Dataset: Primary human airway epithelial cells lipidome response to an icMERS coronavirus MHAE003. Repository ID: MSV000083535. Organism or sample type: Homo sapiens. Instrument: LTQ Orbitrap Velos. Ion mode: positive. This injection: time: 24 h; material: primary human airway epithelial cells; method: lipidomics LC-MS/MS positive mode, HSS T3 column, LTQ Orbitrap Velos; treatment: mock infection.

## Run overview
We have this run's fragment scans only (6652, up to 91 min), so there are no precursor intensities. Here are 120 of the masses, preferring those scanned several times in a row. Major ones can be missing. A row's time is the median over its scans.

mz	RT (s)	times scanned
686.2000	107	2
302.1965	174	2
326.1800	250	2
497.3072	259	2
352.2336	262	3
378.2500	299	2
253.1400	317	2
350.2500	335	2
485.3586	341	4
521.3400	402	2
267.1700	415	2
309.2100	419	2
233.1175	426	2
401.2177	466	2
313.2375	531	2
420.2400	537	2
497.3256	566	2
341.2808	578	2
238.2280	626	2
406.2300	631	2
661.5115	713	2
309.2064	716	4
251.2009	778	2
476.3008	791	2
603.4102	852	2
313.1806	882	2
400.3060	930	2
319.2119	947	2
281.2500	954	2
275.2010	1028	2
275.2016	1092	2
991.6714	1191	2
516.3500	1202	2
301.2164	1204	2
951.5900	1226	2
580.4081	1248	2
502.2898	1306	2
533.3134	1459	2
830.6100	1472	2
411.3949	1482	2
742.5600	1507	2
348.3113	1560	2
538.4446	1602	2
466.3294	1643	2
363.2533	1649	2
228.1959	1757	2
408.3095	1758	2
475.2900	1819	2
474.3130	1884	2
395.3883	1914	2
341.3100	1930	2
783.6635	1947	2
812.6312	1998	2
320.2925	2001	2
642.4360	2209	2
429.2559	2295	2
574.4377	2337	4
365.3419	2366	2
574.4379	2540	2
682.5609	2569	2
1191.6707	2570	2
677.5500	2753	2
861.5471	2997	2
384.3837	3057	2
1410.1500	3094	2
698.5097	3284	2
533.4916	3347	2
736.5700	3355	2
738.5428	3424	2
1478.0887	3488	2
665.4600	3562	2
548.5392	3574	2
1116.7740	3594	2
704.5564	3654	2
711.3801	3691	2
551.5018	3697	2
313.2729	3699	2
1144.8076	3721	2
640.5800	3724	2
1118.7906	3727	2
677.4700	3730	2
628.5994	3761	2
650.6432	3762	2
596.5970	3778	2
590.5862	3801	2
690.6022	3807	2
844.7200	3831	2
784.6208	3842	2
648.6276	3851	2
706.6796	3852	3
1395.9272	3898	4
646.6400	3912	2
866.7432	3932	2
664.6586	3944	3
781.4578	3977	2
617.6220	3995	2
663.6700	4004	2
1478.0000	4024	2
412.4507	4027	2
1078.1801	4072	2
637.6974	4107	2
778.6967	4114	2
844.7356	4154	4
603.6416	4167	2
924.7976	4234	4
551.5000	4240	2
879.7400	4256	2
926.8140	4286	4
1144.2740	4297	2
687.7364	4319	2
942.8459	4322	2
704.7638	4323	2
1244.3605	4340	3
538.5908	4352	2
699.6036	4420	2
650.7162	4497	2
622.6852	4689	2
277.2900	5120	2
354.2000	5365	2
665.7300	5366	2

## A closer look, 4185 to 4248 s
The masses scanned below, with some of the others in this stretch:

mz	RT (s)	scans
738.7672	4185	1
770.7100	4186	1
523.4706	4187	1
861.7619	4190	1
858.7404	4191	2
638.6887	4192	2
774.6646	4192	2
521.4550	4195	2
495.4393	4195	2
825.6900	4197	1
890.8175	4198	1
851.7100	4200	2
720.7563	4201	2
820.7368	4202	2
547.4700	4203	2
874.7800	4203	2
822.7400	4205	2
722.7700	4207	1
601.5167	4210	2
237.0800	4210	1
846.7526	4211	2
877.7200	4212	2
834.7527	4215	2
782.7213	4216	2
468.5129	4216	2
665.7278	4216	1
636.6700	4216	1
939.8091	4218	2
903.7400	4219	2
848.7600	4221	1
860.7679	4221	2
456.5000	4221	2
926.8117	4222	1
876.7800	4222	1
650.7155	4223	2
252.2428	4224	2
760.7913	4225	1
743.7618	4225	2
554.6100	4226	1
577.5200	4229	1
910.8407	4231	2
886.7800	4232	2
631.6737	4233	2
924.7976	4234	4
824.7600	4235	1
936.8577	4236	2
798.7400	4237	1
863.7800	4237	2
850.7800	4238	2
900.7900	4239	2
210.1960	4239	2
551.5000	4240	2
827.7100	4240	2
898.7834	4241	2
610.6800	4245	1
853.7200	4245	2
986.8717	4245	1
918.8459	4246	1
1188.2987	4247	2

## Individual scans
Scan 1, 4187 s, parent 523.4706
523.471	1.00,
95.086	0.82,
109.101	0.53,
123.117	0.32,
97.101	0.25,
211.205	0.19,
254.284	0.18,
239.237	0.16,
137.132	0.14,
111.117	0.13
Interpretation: Ion formula probably C33H63O4+.
Assigned peaks:
- 95.086 C7H11+
- 97.101 C7H13+
- 109.101 C8H13+
- 111.117 C8H15+
- 123.117 C9H15+
- 137.132 C10H17+
- 211.205 C14H27O+
- 239.237 C16H31O+
- 523.471 C33H63O4+ (precursor)

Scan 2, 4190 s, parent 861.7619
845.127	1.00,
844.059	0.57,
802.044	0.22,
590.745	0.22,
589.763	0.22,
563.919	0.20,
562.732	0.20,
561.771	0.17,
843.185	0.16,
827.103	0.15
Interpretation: Ion formula probably C53H101N2O6+. Another ion of the same compound would help confirm this.

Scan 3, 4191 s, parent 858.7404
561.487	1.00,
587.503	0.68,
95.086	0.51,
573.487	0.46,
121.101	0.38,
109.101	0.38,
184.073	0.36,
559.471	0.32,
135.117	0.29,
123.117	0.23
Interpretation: Fragments with one fitting formula: 135.117 C10H15+, 123.117 C9H15+, 121.101 C9H13+, 109.101 C8H13+, 95.086 C7H11+. Formula: undetermined. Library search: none.

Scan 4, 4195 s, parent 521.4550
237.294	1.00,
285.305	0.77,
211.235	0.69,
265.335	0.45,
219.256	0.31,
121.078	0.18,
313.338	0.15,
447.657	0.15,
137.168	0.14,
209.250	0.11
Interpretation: Ion formula C33H61O4+; adduct and structure open. This scan alone may not settle the call.

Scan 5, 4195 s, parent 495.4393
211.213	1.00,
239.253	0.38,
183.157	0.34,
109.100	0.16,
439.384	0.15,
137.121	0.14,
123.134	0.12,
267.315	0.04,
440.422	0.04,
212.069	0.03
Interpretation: Ion formula C31H59O4+; adduct and structure open. This scan alone may not settle the call.

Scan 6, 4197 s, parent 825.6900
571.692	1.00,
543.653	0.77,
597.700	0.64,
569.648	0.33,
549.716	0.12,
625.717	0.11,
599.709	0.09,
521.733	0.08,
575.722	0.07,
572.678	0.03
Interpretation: Ion formula probably C51H94NaO6+. This scan alone may not settle the call.

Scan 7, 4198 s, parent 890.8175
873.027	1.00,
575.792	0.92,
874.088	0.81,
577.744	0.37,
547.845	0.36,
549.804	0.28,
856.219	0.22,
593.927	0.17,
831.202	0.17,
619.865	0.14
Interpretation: Ion formula probably C56H108NO6+.

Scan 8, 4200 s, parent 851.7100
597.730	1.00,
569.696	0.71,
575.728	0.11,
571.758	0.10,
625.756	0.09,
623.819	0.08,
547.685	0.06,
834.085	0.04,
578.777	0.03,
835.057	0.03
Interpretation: Ion formula C53H96NaO6+; adduct and structure open. This scan alone may not settle the call.

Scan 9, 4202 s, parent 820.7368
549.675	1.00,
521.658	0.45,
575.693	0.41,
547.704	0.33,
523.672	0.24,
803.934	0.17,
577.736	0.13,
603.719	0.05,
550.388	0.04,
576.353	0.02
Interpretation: Ion formula C51H98NO6+; adduct and structure open. This scan alone may not settle the call.

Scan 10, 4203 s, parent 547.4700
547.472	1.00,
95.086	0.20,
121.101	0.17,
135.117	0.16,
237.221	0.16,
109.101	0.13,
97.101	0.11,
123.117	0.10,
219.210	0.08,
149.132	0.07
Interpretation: Ion formula C35H63O4+; adduct and structure open. Likely class: Glycerolipids.
Assigned peaks:
- 95.086 C7H11+
- 97.101 C7H13+
- 109.101 C8H13+
- 121.101 C9H13+
- 123.117 C9H15+
- 135.117 C10H15+
- 149.132 C11H17+
- 219.210 C16H27+
- 237.221 C16H29O+
- 547.472 C35H63O4+ (precursor)

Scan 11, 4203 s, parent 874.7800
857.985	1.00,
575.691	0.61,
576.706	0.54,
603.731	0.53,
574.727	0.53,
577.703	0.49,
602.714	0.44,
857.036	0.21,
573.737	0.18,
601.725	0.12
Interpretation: Ion formula probably C55H104NO6+. This scan alone may not settle the call.

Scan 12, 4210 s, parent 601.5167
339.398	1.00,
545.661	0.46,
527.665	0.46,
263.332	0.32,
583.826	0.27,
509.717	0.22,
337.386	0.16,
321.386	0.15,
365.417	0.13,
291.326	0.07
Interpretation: Ion formula probably C39H69O4+. This scan alone may not settle the call.

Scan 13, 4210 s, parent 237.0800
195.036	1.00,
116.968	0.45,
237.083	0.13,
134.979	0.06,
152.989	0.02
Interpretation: Reads as inorganic or metal-containing ion.

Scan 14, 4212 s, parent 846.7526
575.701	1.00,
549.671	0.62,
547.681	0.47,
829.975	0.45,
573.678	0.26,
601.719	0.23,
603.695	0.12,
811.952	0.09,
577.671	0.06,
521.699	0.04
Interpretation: Ion formula C53H100NO6+; adduct and structure open. This scan alone may not settle the call.

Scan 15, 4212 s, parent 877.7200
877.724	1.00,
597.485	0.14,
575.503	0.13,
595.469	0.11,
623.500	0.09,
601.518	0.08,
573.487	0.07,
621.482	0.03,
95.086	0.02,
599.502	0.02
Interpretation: Likely formula C55H98O6 ([M+Na]+, ion C55H98NaO6+). Likely class: Glycerolipids.
Assigned peaks:
- 95.086 C7H11+
- 621.482 C39H66NaO4+
- 877.724 C55H98NaO6+ (precursor)

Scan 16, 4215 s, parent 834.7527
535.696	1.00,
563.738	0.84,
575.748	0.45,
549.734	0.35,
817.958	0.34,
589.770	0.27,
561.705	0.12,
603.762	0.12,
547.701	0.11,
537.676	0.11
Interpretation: Ion formula probably C52H100NO6+.

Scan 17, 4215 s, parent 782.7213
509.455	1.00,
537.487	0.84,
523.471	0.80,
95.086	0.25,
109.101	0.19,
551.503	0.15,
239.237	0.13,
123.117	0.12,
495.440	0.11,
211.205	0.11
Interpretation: [M+NH4]+ of TG 45:0, C48H92O6 (rule-based lipid annotation).
Assigned peaks:
- 95.086 C7H11+
- 109.101 C8H13+
- 123.117 C9H15+
- 211.205 C14H27O+
- 239.237 C16H31O+
- 495.440 C31H59O4+
- 509.455 C32H61O4+
- 523.471 C33H63O4+
- 537.487 C34H65O4+
- 551.503 C35H67O4+

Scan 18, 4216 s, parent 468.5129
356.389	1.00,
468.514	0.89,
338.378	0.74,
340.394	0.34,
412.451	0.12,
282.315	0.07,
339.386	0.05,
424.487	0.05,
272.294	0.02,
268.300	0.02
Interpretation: Likely formula C31H66NO ([M]+, ion C31H66NO+).
Assigned peaks:
- 282.315 C19H40N+ (C12H26O lost)
- 338.378 C23H48N+ (C8H18O lost)
- 340.394 C23H50N+ (C8H16O lost)
- 356.389 C23H50NO+ (C8H16 lost)
- 412.451 C27H58NO+ (C4H8 lost)
- 424.487 C29H62N+ (C2H4O lost)
- 468.514 C31H66NO+ (precursor)

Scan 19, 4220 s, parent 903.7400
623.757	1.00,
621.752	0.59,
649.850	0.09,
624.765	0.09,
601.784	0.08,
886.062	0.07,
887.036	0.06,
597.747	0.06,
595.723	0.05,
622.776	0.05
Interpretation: Ion formula C57H100NaO6+; adduct and structure open. This scan alone may not settle the call.

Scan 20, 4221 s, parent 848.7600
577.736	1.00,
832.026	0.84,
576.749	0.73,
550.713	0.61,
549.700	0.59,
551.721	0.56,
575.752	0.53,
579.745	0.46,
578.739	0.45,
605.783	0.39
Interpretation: Ion formula probably C53H100NO6+. The selected precursor is its M+2 isotope peak.

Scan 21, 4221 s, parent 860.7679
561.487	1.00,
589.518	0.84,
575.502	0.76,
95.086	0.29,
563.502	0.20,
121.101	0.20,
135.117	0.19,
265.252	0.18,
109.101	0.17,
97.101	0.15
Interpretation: triacylglycerol; TG 51:3; C54H98O6; [M+NH4]+.
Assigned peaks:
- 95.086 C7H11+
- 97.101 C7H13+
- 109.101 C8H13+
- 121.101 C9H13+
- 135.117 C10H15+
- 265.252 C18H33O+
- 561.487 C36H65O4+
- 563.502 C36H67O4+
- 575.502 C37H67O4+
- 589.518 C38H69O4+

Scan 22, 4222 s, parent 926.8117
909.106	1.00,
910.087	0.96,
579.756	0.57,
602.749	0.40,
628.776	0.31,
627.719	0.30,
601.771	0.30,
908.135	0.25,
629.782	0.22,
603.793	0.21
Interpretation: Ion formula probably C59H108NO6+.

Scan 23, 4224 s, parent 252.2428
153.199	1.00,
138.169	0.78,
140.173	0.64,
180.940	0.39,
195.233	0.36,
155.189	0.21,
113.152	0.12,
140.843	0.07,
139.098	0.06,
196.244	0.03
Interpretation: Ion formula C15H30N3+; adduct and structure open. This scan alone may not settle the call. Much of the strong signal is not assigned to this ion.

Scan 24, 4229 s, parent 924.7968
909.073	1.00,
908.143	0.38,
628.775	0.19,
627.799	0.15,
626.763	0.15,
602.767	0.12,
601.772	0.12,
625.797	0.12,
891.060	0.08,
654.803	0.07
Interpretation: Ion formula probably C59H106NO6+. This scan alone may not settle the call. Much of the strong signal is not assigned to this ion.

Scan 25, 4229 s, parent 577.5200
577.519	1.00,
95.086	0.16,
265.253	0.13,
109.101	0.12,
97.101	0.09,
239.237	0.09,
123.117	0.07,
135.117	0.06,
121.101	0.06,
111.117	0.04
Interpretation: Ion formula C37H69O4+; adduct and structure open. Likely class: Glycerolipids.
Assigned peaks:
- 95.086 C7H11+
- 97.101 C7H13+
- 109.101 C8H13+
- 111.117 C8H15+
- 121.101 C9H13+
- 123.117 C9H15+
- 135.117 C10H15+
- 239.237 C16H31O+
- 265.253 C18H33O+
- 577.519 C37H69O4+ (precursor)

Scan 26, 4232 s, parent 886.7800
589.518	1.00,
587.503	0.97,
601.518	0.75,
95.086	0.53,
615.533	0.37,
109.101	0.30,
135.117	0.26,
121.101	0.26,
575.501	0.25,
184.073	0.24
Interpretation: Lipid: TG 53:4 (C56H100O6, [M+NH4]+). Sum composition; the individual chains are not resolved.
Assigned peaks:
- 95.086 C7H11+
- 109.101 C8H13+
- 121.101 C9H13+
- 135.117 C10H15+
- 575.501 C37H67O4+
- 587.503 C38H67O4+
- 589.518 C38H69O4+
- 601.518 C39H69O4+
- 615.533 C40H71O4+

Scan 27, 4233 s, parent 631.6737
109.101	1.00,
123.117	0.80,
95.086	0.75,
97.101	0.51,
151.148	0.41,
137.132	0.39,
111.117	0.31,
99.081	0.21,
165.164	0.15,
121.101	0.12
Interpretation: Ion formula probably C44H87O+.
Assigned peaks:
- 95.086 C7H11+
- 97.101 C7H13+
- 99.081 C6H11O+
- 109.101 C8H13+
- 111.117 C8H15+
- 121.101 C9H13+
- 123.117 C9H15+
- 137.132 C10H17+
- 151.148 C11H19+
- 165.164 C12H21+

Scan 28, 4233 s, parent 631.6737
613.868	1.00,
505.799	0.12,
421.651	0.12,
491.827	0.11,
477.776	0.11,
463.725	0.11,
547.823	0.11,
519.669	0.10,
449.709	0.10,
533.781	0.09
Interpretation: Ion formula probably C44H87O+. Another ion of the same compound would help confirm this.

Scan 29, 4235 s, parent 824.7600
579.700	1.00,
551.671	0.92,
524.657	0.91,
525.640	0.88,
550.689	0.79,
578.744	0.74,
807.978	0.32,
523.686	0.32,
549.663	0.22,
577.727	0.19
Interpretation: Ion formula probably C51H100NO6+. The selected precursor is its M+2 isotope peak.

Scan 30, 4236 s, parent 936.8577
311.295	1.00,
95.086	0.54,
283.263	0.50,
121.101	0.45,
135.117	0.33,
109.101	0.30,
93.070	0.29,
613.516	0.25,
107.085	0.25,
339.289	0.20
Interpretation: Fragments with one fitting formula: 135.117 C10H15+, 121.101 C9H13+, 109.101 C8H13+, 107.085 C8H11+, 95.086 C7H11+, 93.070 C7H9+. Formula: undetermined. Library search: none.

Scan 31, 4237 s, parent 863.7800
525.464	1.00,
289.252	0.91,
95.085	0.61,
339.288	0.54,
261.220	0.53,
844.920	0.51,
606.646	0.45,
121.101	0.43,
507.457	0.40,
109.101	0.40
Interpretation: Ion formula probably C53H103N2O6+. Another ion of the same compound would help confirm this.
Assigned peaks:
- 95.085 C7H11+
- 109.101 C8H13+
- 121.101 C9H13+
- 261.220 C18H29O+
- 289.252 C20H33O+
- 339.288 C21H39O3+
- 525.464 C31H61N2O4+

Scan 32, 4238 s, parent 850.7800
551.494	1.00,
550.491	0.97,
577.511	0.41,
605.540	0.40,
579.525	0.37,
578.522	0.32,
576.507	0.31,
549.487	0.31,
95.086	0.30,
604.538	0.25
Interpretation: Ion formula probably C53H102NO6+. The selected precursor is its M+2 isotope peak.

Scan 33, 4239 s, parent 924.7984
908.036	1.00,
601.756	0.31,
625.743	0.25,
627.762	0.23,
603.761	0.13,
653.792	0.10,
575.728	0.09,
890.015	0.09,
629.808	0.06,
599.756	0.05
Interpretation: Ion formula probably C59H106NO6+. This scan alone may not settle the call.

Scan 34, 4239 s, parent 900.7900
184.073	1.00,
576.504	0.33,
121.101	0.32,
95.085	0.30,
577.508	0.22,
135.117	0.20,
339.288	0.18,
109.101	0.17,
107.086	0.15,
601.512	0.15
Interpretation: Fragments with one fitting formula: 135.117 C10H15+, 121.101 C9H13+, 109.101 C8H13+, 107.086 C8H11+, 95.085 C7H11+. Formula: undetermined. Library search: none.

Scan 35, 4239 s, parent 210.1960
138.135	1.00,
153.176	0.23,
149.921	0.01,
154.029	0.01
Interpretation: Ion formula C12H24N3+; adduct and structure open. This scan alone may not settle the call. Much of the strong signal is not assigned to this ion.

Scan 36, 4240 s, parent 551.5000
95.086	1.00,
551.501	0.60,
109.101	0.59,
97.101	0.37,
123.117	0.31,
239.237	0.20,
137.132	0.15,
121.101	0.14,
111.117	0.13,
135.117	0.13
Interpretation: Ion formula probably C35H67O4+. This scan alone may not settle the call.
Assigned peaks:
- 95.086 C7H11+
- 97.101 C7H13+
- 109.101 C8H13+
- 111.117 C8H15+
- 121.101 C9H13+
- 123.117 C9H15+
- 135.117 C10H15+
- 137.132 C10H17+
- 239.237 C16H31O+
- 551.501 C35H67O4+ (precursor)

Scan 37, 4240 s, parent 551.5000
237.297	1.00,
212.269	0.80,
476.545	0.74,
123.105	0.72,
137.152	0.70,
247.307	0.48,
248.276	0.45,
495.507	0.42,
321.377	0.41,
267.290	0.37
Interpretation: Ion formula probably C35H67O4+. This scan alone may not settle the call.

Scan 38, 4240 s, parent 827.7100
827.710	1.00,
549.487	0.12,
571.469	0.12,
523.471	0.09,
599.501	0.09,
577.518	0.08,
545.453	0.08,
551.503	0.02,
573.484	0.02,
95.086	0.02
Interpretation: Likely formula C51H96O6 ([M+Na]+, ion C51H96NaO6+). Likely class: Glycerolipids.
Assigned peaks:
- 95.086 C7H11+
- 571.469 C35H64NaO4+
- 599.501 C37H68NaO4+
- 827.710 C51H96NaO6+ (precursor)

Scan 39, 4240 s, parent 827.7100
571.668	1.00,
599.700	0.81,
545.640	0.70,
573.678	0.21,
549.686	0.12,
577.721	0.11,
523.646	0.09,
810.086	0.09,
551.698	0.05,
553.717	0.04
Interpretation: Ion formula C51H96NaO6+; adduct and structure open. This scan alone may not settle the call.

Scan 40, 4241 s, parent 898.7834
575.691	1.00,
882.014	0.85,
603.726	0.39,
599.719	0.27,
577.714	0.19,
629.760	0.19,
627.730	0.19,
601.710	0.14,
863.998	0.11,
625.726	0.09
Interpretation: Ion formula probably C57H104NO6+.

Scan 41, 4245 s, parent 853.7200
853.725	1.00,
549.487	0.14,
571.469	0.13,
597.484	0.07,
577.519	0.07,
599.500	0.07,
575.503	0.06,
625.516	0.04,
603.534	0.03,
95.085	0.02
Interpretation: Ion formula probably C53H98NaO6+.
Assigned peaks:
- 95.085 C7H11+
- 597.484 C37H66NaO4+
- 625.516 C39H70NaO4+
- 853.725 C53H98NaO6+ (precursor)

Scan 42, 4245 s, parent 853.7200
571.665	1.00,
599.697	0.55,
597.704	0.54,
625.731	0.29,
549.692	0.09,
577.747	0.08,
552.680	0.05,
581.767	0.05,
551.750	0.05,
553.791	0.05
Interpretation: Ion formula C53H98NaO6+; adduct and structure open. This scan alone may not settle the call.

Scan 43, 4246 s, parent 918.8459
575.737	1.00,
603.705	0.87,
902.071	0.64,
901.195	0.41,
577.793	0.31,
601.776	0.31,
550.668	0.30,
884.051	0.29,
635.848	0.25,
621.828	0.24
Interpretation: Ion formula probably C58H112NO6+.

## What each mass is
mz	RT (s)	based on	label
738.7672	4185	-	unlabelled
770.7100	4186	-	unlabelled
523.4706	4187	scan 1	tentatively C33H63O4+
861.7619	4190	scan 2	tentatively C53H101N2O6+
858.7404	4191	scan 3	unlabelled
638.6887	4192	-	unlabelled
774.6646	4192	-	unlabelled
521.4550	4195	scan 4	probably C33H61O4+
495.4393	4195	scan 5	probably C31H59O4+
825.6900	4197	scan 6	tentatively C51H94NaO6+
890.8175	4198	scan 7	tentatively C56H108NO6+
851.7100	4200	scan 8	probably C53H96NaO6+
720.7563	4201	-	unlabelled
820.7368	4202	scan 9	probably C51H98NO6+
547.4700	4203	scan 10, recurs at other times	C35H63O4+ (perhaps background, or a peak's tail)
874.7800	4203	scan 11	tentatively C55H104NO6+
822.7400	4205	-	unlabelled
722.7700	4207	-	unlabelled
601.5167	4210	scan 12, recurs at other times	tentatively C39H69O4+ (perhaps background, or a peak's tail)
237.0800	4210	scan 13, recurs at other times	probably an inorganic or metal-containing ion (perhaps background, or a peak's tail)
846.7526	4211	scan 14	probably C53H100NO6+
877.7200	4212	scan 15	probably C55H98O6 [M+Na]+
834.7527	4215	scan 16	tentatively C52H100NO6+
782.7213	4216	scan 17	TG 45:0, C48H92O6 [M+NH4]+
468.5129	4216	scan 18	probably C31H66NO [M]+
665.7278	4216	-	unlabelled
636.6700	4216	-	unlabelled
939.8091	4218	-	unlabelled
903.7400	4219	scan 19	probably C57H100NaO6+
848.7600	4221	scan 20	perhaps an isotope peak of C53H100NO6+
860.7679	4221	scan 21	TG 51:3, C54H98O6 [M+NH4]+
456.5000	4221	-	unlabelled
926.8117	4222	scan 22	tentatively C59H108NO6+
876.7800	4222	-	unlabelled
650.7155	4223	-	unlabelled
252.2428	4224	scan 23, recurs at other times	probably C15H30N3+ (the spectrum may be mixed) (perhaps background, or a peak's tail)
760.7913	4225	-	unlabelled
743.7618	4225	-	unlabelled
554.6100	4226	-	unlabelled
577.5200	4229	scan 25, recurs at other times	C37H69O4+ (perhaps background, or a peak's tail)
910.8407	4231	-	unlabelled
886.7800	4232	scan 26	TG 53:4, C56H100O6 [M+NH4]+
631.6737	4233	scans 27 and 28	tentatively C44H87O+
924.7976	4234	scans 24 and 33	tentatively C59H106NO6+ (the spectrum may be mixed)
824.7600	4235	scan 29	perhaps an isotope peak of C51H100NO6+
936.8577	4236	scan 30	unlabelled
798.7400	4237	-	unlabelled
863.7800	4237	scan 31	tentatively C53H103N2O6+
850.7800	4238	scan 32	perhaps an isotope peak of C53H102NO6+
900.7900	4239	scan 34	unlabelled
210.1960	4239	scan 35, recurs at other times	probably C12H24N3+ (the spectrum may be mixed) (perhaps background, or a peak's tail)
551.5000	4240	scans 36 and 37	tentatively C35H67O4+
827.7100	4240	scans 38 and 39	probably C51H96O6 [M+Na]+
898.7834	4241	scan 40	tentatively C57H104NO6+
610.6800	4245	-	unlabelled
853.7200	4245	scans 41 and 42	tentatively C53H98NaO6+
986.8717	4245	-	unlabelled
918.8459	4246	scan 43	tentatively C58H112NO6+
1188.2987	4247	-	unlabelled